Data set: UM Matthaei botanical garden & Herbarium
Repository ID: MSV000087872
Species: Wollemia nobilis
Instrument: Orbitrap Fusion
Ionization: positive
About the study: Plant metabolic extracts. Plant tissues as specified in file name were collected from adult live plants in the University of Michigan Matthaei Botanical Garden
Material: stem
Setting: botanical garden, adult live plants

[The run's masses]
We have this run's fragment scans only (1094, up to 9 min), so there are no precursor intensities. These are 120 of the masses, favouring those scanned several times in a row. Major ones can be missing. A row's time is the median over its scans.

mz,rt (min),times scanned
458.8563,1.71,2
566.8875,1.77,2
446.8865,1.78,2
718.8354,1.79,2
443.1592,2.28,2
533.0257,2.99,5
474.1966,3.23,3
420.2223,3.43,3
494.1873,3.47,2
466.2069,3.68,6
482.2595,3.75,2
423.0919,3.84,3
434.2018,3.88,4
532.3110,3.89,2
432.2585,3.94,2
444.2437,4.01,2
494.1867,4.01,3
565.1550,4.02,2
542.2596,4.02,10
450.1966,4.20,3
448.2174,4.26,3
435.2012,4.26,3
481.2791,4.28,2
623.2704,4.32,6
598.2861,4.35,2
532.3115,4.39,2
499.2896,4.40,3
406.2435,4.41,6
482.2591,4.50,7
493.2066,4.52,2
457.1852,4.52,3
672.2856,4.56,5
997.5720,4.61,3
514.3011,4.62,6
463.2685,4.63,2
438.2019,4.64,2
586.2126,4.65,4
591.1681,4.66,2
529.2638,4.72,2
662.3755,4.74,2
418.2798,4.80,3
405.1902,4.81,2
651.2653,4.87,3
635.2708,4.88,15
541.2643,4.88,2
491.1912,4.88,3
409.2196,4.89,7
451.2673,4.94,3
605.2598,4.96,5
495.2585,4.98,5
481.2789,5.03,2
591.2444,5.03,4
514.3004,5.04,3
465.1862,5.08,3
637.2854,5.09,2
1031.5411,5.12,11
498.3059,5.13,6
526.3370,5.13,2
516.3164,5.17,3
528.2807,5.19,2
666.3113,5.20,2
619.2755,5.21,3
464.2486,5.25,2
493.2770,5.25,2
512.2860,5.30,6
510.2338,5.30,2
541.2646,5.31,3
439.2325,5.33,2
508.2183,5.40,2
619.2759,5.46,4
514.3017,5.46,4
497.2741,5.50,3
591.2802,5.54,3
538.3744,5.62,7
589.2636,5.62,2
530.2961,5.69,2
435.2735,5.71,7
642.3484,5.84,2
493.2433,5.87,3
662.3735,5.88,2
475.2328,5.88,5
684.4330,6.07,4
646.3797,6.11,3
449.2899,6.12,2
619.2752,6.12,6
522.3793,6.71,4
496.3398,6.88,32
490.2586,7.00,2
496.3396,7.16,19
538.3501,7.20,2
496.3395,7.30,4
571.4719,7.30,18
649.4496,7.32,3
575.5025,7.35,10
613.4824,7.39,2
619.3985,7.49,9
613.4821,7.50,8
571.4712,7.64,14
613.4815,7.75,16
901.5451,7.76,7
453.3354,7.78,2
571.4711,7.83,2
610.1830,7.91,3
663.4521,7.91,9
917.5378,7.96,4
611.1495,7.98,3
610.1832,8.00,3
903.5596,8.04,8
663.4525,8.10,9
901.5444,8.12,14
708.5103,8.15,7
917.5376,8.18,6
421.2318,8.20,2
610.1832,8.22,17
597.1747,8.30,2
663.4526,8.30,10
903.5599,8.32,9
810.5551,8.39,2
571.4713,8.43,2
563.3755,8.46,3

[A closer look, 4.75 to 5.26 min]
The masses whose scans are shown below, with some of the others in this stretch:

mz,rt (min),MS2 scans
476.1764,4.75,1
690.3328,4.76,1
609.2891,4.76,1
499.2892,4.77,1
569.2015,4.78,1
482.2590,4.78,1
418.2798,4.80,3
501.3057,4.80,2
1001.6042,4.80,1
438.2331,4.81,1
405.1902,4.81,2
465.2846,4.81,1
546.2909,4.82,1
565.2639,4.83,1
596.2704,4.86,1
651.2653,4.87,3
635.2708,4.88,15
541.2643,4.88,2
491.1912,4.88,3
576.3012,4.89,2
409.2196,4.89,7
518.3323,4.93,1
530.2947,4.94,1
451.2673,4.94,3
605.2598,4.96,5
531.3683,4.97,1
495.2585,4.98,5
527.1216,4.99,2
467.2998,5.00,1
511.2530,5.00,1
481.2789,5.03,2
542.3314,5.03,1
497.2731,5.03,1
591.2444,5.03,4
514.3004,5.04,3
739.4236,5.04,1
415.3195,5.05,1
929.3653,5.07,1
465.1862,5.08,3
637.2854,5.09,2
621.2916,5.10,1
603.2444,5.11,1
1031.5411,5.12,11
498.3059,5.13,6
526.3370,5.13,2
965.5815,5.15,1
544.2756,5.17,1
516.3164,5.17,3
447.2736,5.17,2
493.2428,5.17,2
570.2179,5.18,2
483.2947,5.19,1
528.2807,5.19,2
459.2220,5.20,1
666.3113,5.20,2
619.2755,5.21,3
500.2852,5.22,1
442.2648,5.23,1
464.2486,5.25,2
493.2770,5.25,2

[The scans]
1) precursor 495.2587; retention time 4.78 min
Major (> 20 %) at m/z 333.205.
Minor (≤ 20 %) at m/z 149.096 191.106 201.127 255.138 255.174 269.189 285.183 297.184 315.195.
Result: Likely formula C26H38O9 ([M+H]+, ion C26H39O9+).
Fragment ions: 333.205 = C20H29O4+; 315.195 = C20H27O3+; 297.184 = C20H25O2+; 285.183 = C19H25O2+; 255.174 = C18H23O+; 255.138 = C17H19O2+

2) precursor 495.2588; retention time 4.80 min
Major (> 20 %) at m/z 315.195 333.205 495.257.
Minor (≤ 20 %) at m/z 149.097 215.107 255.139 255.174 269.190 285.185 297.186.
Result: Likely formula C26H38O9 ([M+H]+, ion C26H39O9+).
Fragment ions: 495.257 = C26H39O9+ precursor; 333.205 = C20H29O4+; 315.195 = C20H27O3+; 269.190 = C19H25O+; 255.174 = C18H23O+; 215.107 = C14H15O2+

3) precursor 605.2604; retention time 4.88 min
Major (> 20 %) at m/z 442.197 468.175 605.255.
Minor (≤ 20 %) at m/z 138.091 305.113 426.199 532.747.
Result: Best ion formula, uncertain: C31H41O12+. Another ion of the same compound would help confirm this.
Fragment ions: 605.255 = C31H41O12+ precursor; 468.175 = C26H28O8+•; 442.197 = C25H30O7+•

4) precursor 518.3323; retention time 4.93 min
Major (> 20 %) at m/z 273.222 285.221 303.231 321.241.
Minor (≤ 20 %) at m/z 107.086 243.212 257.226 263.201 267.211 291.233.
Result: Likely formula C26H44O9 ([M+NH4]+, ion C26H48NO9+).
Fragment ions: 321.241 = C20H33O3+; 291.233 = C19H31O2+; 273.222 = C19H29O+; 267.211 = C20H27+; 263.201 = C17H27O2+; 257.226 = C19H29+; 243.212 = C18H27+; 107.086 = C8H11+

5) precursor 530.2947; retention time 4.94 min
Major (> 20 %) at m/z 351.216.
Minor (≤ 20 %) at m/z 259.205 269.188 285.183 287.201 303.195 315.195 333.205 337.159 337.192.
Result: Likely formula C26H40O10 ([M+NH4]+, ion C26H44NO10+).
Fragment ions: 351.216 = C20H31O5+; 333.205 = C20H29O4+; 303.195 = C19H27O3+; 287.201 = C19H27O2+

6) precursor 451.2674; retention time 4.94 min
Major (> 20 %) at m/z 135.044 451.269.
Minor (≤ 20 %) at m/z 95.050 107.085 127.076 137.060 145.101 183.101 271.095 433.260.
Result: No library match. Ranked ion formulas (unconfirmed): C25H39O7+, score 0.83. Assuming C25H39O7+: fragments: 433.260 C25H37O6+, 183.101 C10H15O3+, 145.101 C11H13+, 137.060 C8H9O2+, 135.044 C8H7O2+, 127.076 C7H11O2+, 107.085 C8H11+, 95.050 C6H7O+.

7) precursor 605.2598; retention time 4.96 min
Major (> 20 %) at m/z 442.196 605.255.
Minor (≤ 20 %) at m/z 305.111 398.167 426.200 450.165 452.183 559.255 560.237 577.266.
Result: Best ion formula, uncertain: C31H41O12+. Another ion of the same compound would help confirm this.

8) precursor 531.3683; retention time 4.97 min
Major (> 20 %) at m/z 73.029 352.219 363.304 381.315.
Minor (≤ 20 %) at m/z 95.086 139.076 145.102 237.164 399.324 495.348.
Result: Best ion formula, uncertain: C32H51O6+.
Fragment ions: 495.348 = C32H47O4+ (2 H2O lost); 399.324 = C27H43O2+; 381.315 = C27H41O+; 363.304 = C27H39+; 237.164 = C18H21+; 145.102 = C11H13+; 139.076 = C8H11O2+; 95.086 = C7H11+; 73.029 = C3H5O2+

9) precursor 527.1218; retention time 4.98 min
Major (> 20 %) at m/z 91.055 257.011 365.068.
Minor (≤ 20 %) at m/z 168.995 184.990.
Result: The ion is best explained as C23H27O12S+.
Fragment ions: 365.068 = C17H17O7S+; 257.011 = C10H9O6S+; 168.995 = C7H5O3S+; 91.055 = C7H7+

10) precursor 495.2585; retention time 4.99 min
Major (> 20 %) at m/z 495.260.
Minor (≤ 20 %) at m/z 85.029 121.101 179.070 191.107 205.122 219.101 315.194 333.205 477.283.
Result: Best ion formula, uncertain: C26H39O9+.
Fragment ions: 495.260 = C26H39O9+ precursor; 333.205 = C20H29O4+; 315.194 = C20H27O3+; 219.101 = C13H15O3+; 205.122 = C13H17O2+; 191.107 = C12H15O2+; 179.070 = C10H11O3+; 121.101 = C9H13+; 85.029 = C4H5O2+

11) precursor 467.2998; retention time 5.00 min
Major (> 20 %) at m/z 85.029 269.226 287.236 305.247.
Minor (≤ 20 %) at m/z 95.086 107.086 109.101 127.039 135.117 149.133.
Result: Best ion formula, uncertain: C26H43O7+. Possibly formed in the source.
Fragment ions: 305.247 = C20H33O2+; 287.236 = C20H31O+; 269.226 = C20H29+; 149.133 = C11H17+; 135.117 = C10H15+; 127.039 = C6H7O3+; 109.101 = C8H13+; 107.086 = C8H11+; 95.086 = C7H11+; 85.029 = C4H5O2+

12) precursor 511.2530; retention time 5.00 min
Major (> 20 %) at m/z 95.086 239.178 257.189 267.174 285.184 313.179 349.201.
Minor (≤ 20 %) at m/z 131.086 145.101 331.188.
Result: Likely formula C26H38O10 ([M+H]+, ion C26H39O10+).
Fragment ions: 349.201 = C20H29O5+; 313.179 = C20H25O3+; 285.184 = C19H25O2+; 267.174 = C19H23O+; 257.189 = C18H25O+; 239.178 = C18H23+; 145.101 = C11H13+; 131.086 = C10H11+; 95.086 = C7H11+

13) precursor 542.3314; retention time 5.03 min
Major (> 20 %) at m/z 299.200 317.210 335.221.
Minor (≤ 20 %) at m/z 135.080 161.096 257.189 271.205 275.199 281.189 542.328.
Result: Best ion formula, uncertain: C28H48NO9+. This scan alone may not settle the call.
Fragment ions: 542.328 = C28H48NO9+ precursor; 335.221 = C20H31O4+; 317.210 = C20H29O3+; 281.189 = C20H25O+; 275.199 = C18H27O2+; 271.205 = C19H27O+; 257.189 = C18H25O+; 161.096 = C11H13O+; 135.080 = C9H11O+

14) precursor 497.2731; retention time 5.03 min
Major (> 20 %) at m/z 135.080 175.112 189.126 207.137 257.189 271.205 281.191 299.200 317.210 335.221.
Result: The ion is C26H41O9+.
Fragment ions: 335.221 = C20H31O4+; 317.210 = C20H29O3+; 299.200 = C20H27O2+; 271.205 = C19H27O+; 257.189 = C18H25O+; 207.137 = C13H19O2+; 175.112 = C12H15O+; 135.080 = C9H11O+

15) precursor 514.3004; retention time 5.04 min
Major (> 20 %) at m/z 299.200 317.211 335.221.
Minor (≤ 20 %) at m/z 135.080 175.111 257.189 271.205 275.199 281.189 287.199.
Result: Likely formula C26H40O9 ([M+NH4]+, ion C26H44NO9+).
Fragment ions: 335.221 = C20H31O4+; 317.211 = C20H29O3+; 287.199 = C19H27O2+; 281.189 = C20H25O+; 275.199 = C18H27O2+; 271.205 = C19H27O+; 257.189 = C18H25O+; 175.111 = C12H15O+; 135.080 = C9H11O+

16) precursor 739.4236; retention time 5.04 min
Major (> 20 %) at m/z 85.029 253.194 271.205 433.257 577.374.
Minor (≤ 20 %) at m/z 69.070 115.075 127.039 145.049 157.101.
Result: Tentatively CC(CCC1(O)OC2CC3C4CC=C5CC(OC6OC(CO)C(O)C(O)C6O)CCC5(C)C4CCC3(C)C2C1C)COC1OC(CO)C(O)C(O)C1O or a related isomer (C39H64O14, [M+H-H2O]+).
Fragment ions: 577.374 = C33H53O8+; 433.257 = C25H37O6+; 271.205 = C19H27O+; 253.194 = C19H25+; 157.101 = C12H13+; 145.049 = C6H9O4+; 127.039 = C6H7O3+; 115.075 = C6H11O2+; 85.029 = C4H5O2+; 69.070 = C5H9+
Candidates, with the chance of each: 0.13 CC(CCC1(O)OC2CC3C4CC=C5CC(OC6OC(CO)C(O)C(O)C6O)CCC5(C)C4CCC3(C)C2C1C)COC1OC(CO)C(O)C(O)C1O as [M+H-H2O]+; 0.13 Funkioside C, CC1CCC2(OC1)OC1CC3C4CC=C5CC(OC6OC(CO)C(OC7OC(CO)C(O)C(O)C7O)C(O)C6O)CCC5(C)C4CCC3(C)C1C2C as [M+H]+; 0.07 Melongoside F, CC1CCC2(OC1)OC1CC3C4CC=C5CC(OC6OC(CO)C(O)C(O)C6OC6OC(CO)C(O)C(O)C6O)CCC5(C)C4CCC3(C)C1C2C as [M+H]+; 0.04 CC1CCC2(OC1)OC1CC3C4CC=C5CC(OC6OC(CO)C(O)C(OC7OC(CO)C(O)C(O)C7O)C6O)CCC5(C)C4CCC3(C)C1C2C as [M+H]+; 0.63 something else

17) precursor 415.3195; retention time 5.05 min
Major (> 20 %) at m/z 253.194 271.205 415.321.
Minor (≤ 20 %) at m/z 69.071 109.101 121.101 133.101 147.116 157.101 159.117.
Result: Neutral formula C27H42O3 ([M+H]+); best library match diosgenin, SMILES CC1CCC2(OC1)OC1CC3C4CC=C5CC(O)CCC5(C)C4CCC3(C)C1C2C.
Fragment ions: 415.321 = C27H43O3+ precursor; 271.205 = C19H27O+; 253.194 = C19H25+; 159.117 = C12H15+; 157.101 = C12H13+; 147.116 = C11H15+; 133.101 = C10H13+; 121.101 = C9H13+; 109.101 = C8H13+; 69.071 = C5H9+

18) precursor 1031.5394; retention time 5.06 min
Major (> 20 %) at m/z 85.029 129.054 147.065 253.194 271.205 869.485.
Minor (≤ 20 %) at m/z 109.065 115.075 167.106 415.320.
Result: The ion is C51H83O21+.
Fragment ions: 869.485 = C45H73O16+; 415.320 = C27H43O3+; 271.205 = C19H27O+; 253.194 = C19H25+; 167.106 = C10H15O2+; 147.065 = C6H11O4+; 129.054 = C6H9O3+; 115.075 = C6H11O2+; 109.065 = C7H9O+; 85.029 = C4H5O2+
Candidates, with the chance of each: 0.29 Protodioscin, CC(CCC1(O)OC2CC3C4CC=C5CC(OC6OC(CO)C(OC7OC(C)C(O)C(O)C7O)C(O)C6OC6OC(C)C(O)C(O)C6O)CCC5(C)C4CCC3(C)C2C1C)COC1OC(CO)C(O)C(O)C1O as [M+H-H2O]+; 0.06 Pseudoprotodioscin, CC1=C(CCC(C)COC2OC(CO)C(O)C(O)C2O)OC2CC3C4CC=C5CC(OC6OC(CO)C(OC7OC(C)C(O)C(O)C7O)C(O)C6OC6OC(C)C(O)C(O)C6O)CCC5(C)C4CCC3(C)C12 as [M+H]+; 0.04 CC(CCC1(O)OC2CC3C4CC=C5CC(OC6OC(CO)C(O)C(OC7OC(C)C(O)C(O)C7O)C6OC6OC(C)C(O)C(O)C6O)CCC5(C)C4CCC3(C)C2C1C)COC1OC(CO)C(O)C(O)C1O as [M+H-H2O]+; 0.61 something else

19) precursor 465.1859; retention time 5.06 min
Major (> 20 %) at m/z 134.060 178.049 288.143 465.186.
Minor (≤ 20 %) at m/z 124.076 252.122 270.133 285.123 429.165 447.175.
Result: Best ion formula, uncertain: C22H29N2O9+. This scan alone may not settle the call.
Fragment ions: 465.186 = C22H29N2O9+ precursor; 447.175 = C22H27N2O8+ (H2O lost); 429.165 = C22H25N2O7+ (2 H2O lost); 288.143 = C13H22NO6+; 285.123 = C16H17N2O3+; 270.133 = C13H20NO5+; 252.122 = C13H18NO4+; 178.049 = C9H8NO3+; 134.060 = C8H8NO+; 124.076 = C7H10NO+

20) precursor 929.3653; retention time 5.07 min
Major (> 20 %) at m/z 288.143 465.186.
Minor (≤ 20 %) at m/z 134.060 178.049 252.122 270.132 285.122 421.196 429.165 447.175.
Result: Likely formula C22H28N2O9 ([2M+H]+, ion C44H57N4O18+). Another ion of the same compound would help confirm this.
Fragment ions: 288.143 = C13H22NO6+; 178.049 = C9H8NO3+; 134.060 = C8H8NO+

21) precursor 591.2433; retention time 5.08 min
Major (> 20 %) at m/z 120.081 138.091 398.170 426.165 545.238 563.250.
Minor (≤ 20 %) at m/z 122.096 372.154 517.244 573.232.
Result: Best ion formula, uncertain: C31H35N4O8+.
Fragment ions: 573.232 = C31H33N4O7+ (H2O lost); 563.250 = C30H35N4O7+ (CO lost); 545.238 = C30H33N4O6+ (CH2O2 lost); 517.244 = C29H33N4O5+ (C2H2O3 lost); 426.165 = C22H24N3O6+; 398.170 = C21H24N3O5+; 372.154 = C19H22N3O5+; 138.091 = C8H12NO+; 122.096 = C8H12N+; 120.081 = C8H10N+

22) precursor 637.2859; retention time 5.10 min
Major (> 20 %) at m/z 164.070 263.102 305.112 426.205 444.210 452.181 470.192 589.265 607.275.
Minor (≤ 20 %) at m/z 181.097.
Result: Best ion formula, uncertain: C33H41N4O9+. This scan alone may not settle the call.
Fragment ions: 607.275 = C32H39N4O8+ (CH2O lost); 589.265 = C32H37N4O7+ (CH4O2 lost); 470.192 = C24H28N3O7+; 452.181 = C24H26N3O6+; 426.205 = C28H28NO3+; 305.112 = C15H17N2O5+; 263.102 = C13H15N2O4+; 181.097 = C9H13N2O2+; 164.070 = C9H10NO2+

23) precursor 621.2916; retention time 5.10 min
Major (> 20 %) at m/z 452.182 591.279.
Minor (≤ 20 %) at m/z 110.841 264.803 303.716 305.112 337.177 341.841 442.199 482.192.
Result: Likely formula C32H44O12 ([M+H]+, ion C32H45O12+). This scan alone may not settle the call.
Fragment ions: 591.279 = C31H43O11+ (CH2O lost)
Candidates for C32H44O12 [M+H]+, with the chance of each: 0.07 Lanceotoxin A, CC(=O)OC12CCC3C(CCC4(C)C(c5ccc(=O)oc5)CCC34O)C1(C=O)CCC(OC(=O)C(O)C(O)C(O)C(C)O)C2; 0.04 CC(=O)OC1C(O)C(CO)OC(OC2CCC3(C=O)C4CCC5(C)C(c6ccc(=O)oc6)CCC5(O)C4CCC3(O)C2)C1O (in silico); 0.89 something else

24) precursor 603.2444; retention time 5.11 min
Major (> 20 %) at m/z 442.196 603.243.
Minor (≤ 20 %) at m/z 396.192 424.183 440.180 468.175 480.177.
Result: Best ion formula, uncertain: C31H39O12+. Another ion of the same compound would help confirm this.
Fragment ions: 603.243 = C31H39O12+ precursor; 442.196 = C25H30O7+•; 440.180 = C25H28O7+•

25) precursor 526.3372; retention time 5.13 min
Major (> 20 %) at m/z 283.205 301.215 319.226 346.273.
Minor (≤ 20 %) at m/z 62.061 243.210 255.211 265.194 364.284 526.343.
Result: Best ion formula, uncertain: C28H48NO8+.
Fragment ions: 526.343 = C28H48NO8+ precursor; 364.284 = C22H38NO3+; 346.273 = C22H36NO2+; 319.226 = C20H31O3+; 301.215 = C20H29O2+; 283.205 = C20H27O+; 265.194 = C20H25+; 255.211 = C19H27+; 243.210 = C18H27+; 62.061 = C2H8NO+

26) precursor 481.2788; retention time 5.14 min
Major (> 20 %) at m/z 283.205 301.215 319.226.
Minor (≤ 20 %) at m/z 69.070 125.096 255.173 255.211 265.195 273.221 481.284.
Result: Best ion formula, uncertain: C26H41O8+.
Fragment ions: 481.284 = C26H41O8+ precursor; 319.226 = C20H31O3+; 301.215 = C20H29O2+; 283.205 = C20H27O+; 273.221 = C19H29O+; 255.211 = C19H27+; 255.173 = C18H23O+; 125.096 = C8H13O+; 69.070 = C5H9+

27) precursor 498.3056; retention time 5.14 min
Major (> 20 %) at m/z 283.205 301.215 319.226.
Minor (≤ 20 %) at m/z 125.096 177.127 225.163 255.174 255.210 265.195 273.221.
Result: Likely formula C26H40O8 ([M+NH4]+, ion C26H44NO8+).
Fragment ions: 319.226 = C20H31O3+; 301.215 = C20H29O2+; 273.221 = C19H29O+; 265.195 = C20H25+; 255.210 = C19H27+; 255.174 = C18H23O+; 125.096 = C8H13O+

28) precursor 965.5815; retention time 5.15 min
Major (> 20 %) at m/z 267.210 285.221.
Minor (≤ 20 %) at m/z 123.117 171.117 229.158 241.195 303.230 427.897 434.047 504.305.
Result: Best ion formula, uncertain: C52H85O16+.
Fragment ions: 285.221 = C20H29O+; 267.210 = C20H27+; 241.195 = C18H25+

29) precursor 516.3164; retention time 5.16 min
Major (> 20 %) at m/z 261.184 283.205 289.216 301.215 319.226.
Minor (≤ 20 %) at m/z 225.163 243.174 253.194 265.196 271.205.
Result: Likely formula C26H42O9 ([M+NH4]+, ion C26H46NO9+).
Fragment ions: 319.226 = C20H31O3+; 289.216 = C19H29O2+; 283.205 = C20H27O+; 271.205 = C19H27O+; 265.196 = C20H25+; 261.184 = C17H25O2+; 253.194 = C19H25+; 243.174 = C17H23O+; 225.163 = C17H21+

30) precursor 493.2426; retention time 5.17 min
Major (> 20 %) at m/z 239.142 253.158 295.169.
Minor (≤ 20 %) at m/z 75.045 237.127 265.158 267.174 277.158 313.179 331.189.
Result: Best ion formula, uncertain: C26H37O9+.
Fragment ions: 331.189 = C20H27O4+; 313.179 = C20H25O3+; 295.169 = C20H23O2+; 267.174 = C19H23O+; 265.158 = C19H21O+; 253.158 = C18H21O+; 239.142 = C17H19O+; 237.127 = C17H17O+; 75.045 = C3H7O2+

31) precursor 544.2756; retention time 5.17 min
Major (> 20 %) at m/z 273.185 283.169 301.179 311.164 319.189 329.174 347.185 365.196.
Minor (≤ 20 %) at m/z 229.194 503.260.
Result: Likely formula C26H38O11 ([M+NH4]+, ion C26H42NO11+).
Fragment ions: 365.196 = C20H29O6+; 347.185 = C20H27O5+; 319.189 = C19H27O4+; 301.179 = C19H25O3+; 283.169 = C19H23O2+; 273.185 = C18H25O2+; 229.194 = C17H25+

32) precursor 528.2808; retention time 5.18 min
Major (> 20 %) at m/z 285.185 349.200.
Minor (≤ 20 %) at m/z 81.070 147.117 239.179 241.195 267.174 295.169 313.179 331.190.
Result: Likely formula C26H38O10 ([M+NH4]+, ion C26H42NO10+).
Fragment ions: 349.200 = C20H29O5+; 331.190 = C20H27O4+; 285.185 = C19H25O2+; 267.174 = C19H23O+; 241.195 = C18H25+; 239.179 = C18H23+; 147.117 = C11H15+; 81.070 = C6H9+

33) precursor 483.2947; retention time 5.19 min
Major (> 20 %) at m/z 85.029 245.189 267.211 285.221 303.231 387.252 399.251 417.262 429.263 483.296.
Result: Best ion formula, uncertain: C26H43O8+. This scan alone may not settle the call.
Fragment ions: 483.296 = C26H43O8+ precursor; 429.263 = C26H37O5+ (3 H2O lost); 417.262 = C25H37O5+; 399.251 = C25H35O4+; 387.252 = C24H35O4+; 303.231 = C20H31O2+; 285.221 = C20H29O+; 245.189 = C17H25O+; 85.029 = C4H5O2+

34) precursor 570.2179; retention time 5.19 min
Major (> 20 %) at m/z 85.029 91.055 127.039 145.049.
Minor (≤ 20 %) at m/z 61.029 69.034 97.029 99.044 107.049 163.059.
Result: Tentatively O=C(OCc1ccccc1)c1ccccc1OC1OC(COC2OC(CO)C(O)C(O)C2O)C(O)C(O)C1O or a related isomer (C26H32O13, [M+NH4]+).
Fragment ions: 163.059 = C6H11O5+; 145.049 = C6H9O4+; 127.039 = C6H7O3+; 107.049 = C7H7O+; 97.029 = C5H5O2+; 91.055 = C7H7+; 85.029 = C4H5O2+
Candidates for C26H32O13 [M+NH4]+, with the chance of each: 0.18 O=C(OCc1ccccc1)c1ccccc1OC1OC(COC2OC(CO)C(O)C(O)C2O)C(O)C(O)C1O; 0.82 something else

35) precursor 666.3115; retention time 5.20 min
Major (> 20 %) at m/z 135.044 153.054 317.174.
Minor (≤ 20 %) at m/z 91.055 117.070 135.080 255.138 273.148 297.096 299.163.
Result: Likely formula C33H44O13 ([M+NH4]+, ion C33H48NO13+).
Fragment ions: 317.174 = C19H25O4+; 299.163 = C19H23O3+; 297.096 = C14H17O7+; 273.148 = C17H21O3+; 255.138 = C17H19O2+; 153.054 = C8H9O3+; 135.080 = C9H11O+; 135.044 = C8H7O2+; 117.070 = C9H9+; 91.055 = C7H7+

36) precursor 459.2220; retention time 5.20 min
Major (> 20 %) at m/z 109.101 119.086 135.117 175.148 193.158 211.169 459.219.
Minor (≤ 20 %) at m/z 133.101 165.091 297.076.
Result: Tentatively CC1=CC(=O)CC(C)(C)C1CCC(C)OC1OC(COC(=O)CC(=O)O)C(O)C(O)C1O or a related isomer (C22H34O10, [M+H]+). Class: Fatty Acyls.
Fragment ions: 459.219 = C22H35O10+ precursor; 211.169 = C13H23O2+; 193.158 = C13H21O+; 175.148 = C13H19+; 165.091 = C10H13O2+; 135.117 = C10H15+; 133.101 = C10H13+; 119.086 = C9H11+; 109.101 = C8H13+

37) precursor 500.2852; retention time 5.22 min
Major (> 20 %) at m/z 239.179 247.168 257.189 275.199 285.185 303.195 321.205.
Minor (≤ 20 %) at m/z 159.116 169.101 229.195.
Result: Likely formula C25H38O9 ([M+NH4]+, ion C25H42NO9+).
Fragment ions: 321.205 = C19H29O4+; 303.195 = C19H27O3+; 275.199 = C18H27O2+; 257.189 = C18H25O+; 247.168 = C16H23O2+; 239.179 = C18H23+; 229.195 = C17H25+; 169.101 = C13H13+; 159.116 = C12H15+

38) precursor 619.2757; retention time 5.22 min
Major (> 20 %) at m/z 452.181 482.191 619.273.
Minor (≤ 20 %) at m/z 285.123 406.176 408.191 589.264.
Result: Likely formula C33H38N4O8 ([M+H]+, ion C33H39N4O8+).
Fragment ions: 619.273 = C33H39N4O8+ precursor; 589.264 = C32H37N4O7+ (CH2O lost); 482.191 = C25H28N3O7+; 452.181 = C24H26N3O6+; 408.191 = C23H26N3O4+; 406.176 = C23H24N3O4+

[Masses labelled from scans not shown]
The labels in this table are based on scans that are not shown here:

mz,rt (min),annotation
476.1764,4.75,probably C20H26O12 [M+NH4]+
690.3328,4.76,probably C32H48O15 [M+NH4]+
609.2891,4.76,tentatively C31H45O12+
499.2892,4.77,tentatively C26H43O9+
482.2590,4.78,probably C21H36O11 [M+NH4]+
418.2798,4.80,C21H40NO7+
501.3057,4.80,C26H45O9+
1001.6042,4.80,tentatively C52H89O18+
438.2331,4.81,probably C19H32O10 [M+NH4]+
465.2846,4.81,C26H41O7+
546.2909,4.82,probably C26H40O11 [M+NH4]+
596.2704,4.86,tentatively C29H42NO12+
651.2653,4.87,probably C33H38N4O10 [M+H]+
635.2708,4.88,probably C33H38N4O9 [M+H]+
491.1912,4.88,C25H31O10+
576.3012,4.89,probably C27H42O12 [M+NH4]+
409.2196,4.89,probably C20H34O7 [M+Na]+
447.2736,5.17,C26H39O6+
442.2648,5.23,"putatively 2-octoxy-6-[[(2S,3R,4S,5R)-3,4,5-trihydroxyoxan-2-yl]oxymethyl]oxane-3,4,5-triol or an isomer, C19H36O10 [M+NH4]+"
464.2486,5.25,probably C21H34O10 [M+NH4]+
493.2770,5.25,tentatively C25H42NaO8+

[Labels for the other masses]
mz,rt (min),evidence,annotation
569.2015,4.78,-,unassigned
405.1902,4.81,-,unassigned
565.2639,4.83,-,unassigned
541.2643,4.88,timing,probably [M+H-H2O]+ of the molecule that gives 576.3012 (C27H42O12)
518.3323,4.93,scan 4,probably C26H44O9 [M+NH4]+
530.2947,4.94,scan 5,probably C26H40O10 [M+NH4]+
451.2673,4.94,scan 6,unassigned
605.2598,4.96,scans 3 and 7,tentatively C31H41O12+
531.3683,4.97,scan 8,tentatively C32H51O6+
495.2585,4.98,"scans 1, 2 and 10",probably C26H38O9 [M+H]+
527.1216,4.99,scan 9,C23H27O12S+
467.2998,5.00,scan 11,tentatively C26H43O7+
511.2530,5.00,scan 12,probably C26H38O10 [M+H]+
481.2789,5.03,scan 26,tentatively C26H41O8+
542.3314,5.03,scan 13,tentatively C28H48NO9+
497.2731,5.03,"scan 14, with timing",probably [M+H]+ of the molecule that gives 514.3004 (C26H40O9)
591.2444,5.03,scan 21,tentatively C31H35N4O8+
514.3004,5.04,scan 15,probably C26H40O9 [M+NH4]+
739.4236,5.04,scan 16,"tentatively CC(CCC1(O)OC2CC3C4CC=C5CC(OC6OC(CO)C(O)C(O)C6O)CCC5(C)C4CCC3(C)C2C1C)COC1OC(CO)C(O)C(O)C1O or an isomer, C39H64O14 [M+H-H2O]+"
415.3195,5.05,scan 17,"putatively diosgenin, C27H42O3 [M+H]+"
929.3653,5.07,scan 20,probably C22H28N2O9 [2M+H]+
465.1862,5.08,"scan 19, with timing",probably [M+H]+ of the molecule that gives 929.3653 (C22H28N2O9)
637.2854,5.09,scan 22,tentatively C33H41N4O9+
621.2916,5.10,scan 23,probably C32H44O12 [M+H]+
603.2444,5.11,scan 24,tentatively C31H39O12+
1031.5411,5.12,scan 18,C51H83O21+
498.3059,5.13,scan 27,probably C26H40O8 [M+NH4]+
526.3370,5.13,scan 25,tentatively C28H48NO8+
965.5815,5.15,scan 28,tentatively C52H85O16+
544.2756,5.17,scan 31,probably C26H38O11 [M+NH4]+
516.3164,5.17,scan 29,probably C26H42O9 [M+NH4]+
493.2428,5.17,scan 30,tentatively C26H37O9+
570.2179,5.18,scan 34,"tentatively O=C(OCc1ccccc1)c1ccccc1OC1OC(COC2OC(CO)C(O)C(O)C2O)C(O)C(O)C1O or an isomer, C26H32O13 [M+NH4]+"
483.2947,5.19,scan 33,tentatively C26H43O8+
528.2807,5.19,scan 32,probably C26H38O10 [M+NH4]+
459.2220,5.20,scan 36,"tentatively CC1=CC(=O)CC(C)(C)C1CCC(C)OC1OC(COC(=O)CC(=O)O)C(O)C(O)C1O or an isomer, C22H34O10 [M+H]+"
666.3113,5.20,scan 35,probably C33H44O13 [M+NH4]+
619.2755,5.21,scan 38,probably C33H38N4O8 [M+H]+
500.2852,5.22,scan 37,probably C25H38O9 [M+NH4]+

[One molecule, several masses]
- At 4.89 min, 2 masses probably come from one molecule, C27H42O12: 576.3012 [M+NH4]+ and 541.2643 [M+H-H2O]+.
- At 5.04 min, 2 masses probably come from one molecule, C26H40O9: 514.3004 [M+NH4]+ and 497.2731 [M+H]+.
- At 5.07 min, 2 masses probably come from one molecule, C22H28N2O9: 929.3653 [2M+H]+ and 465.1862 [M+H]+.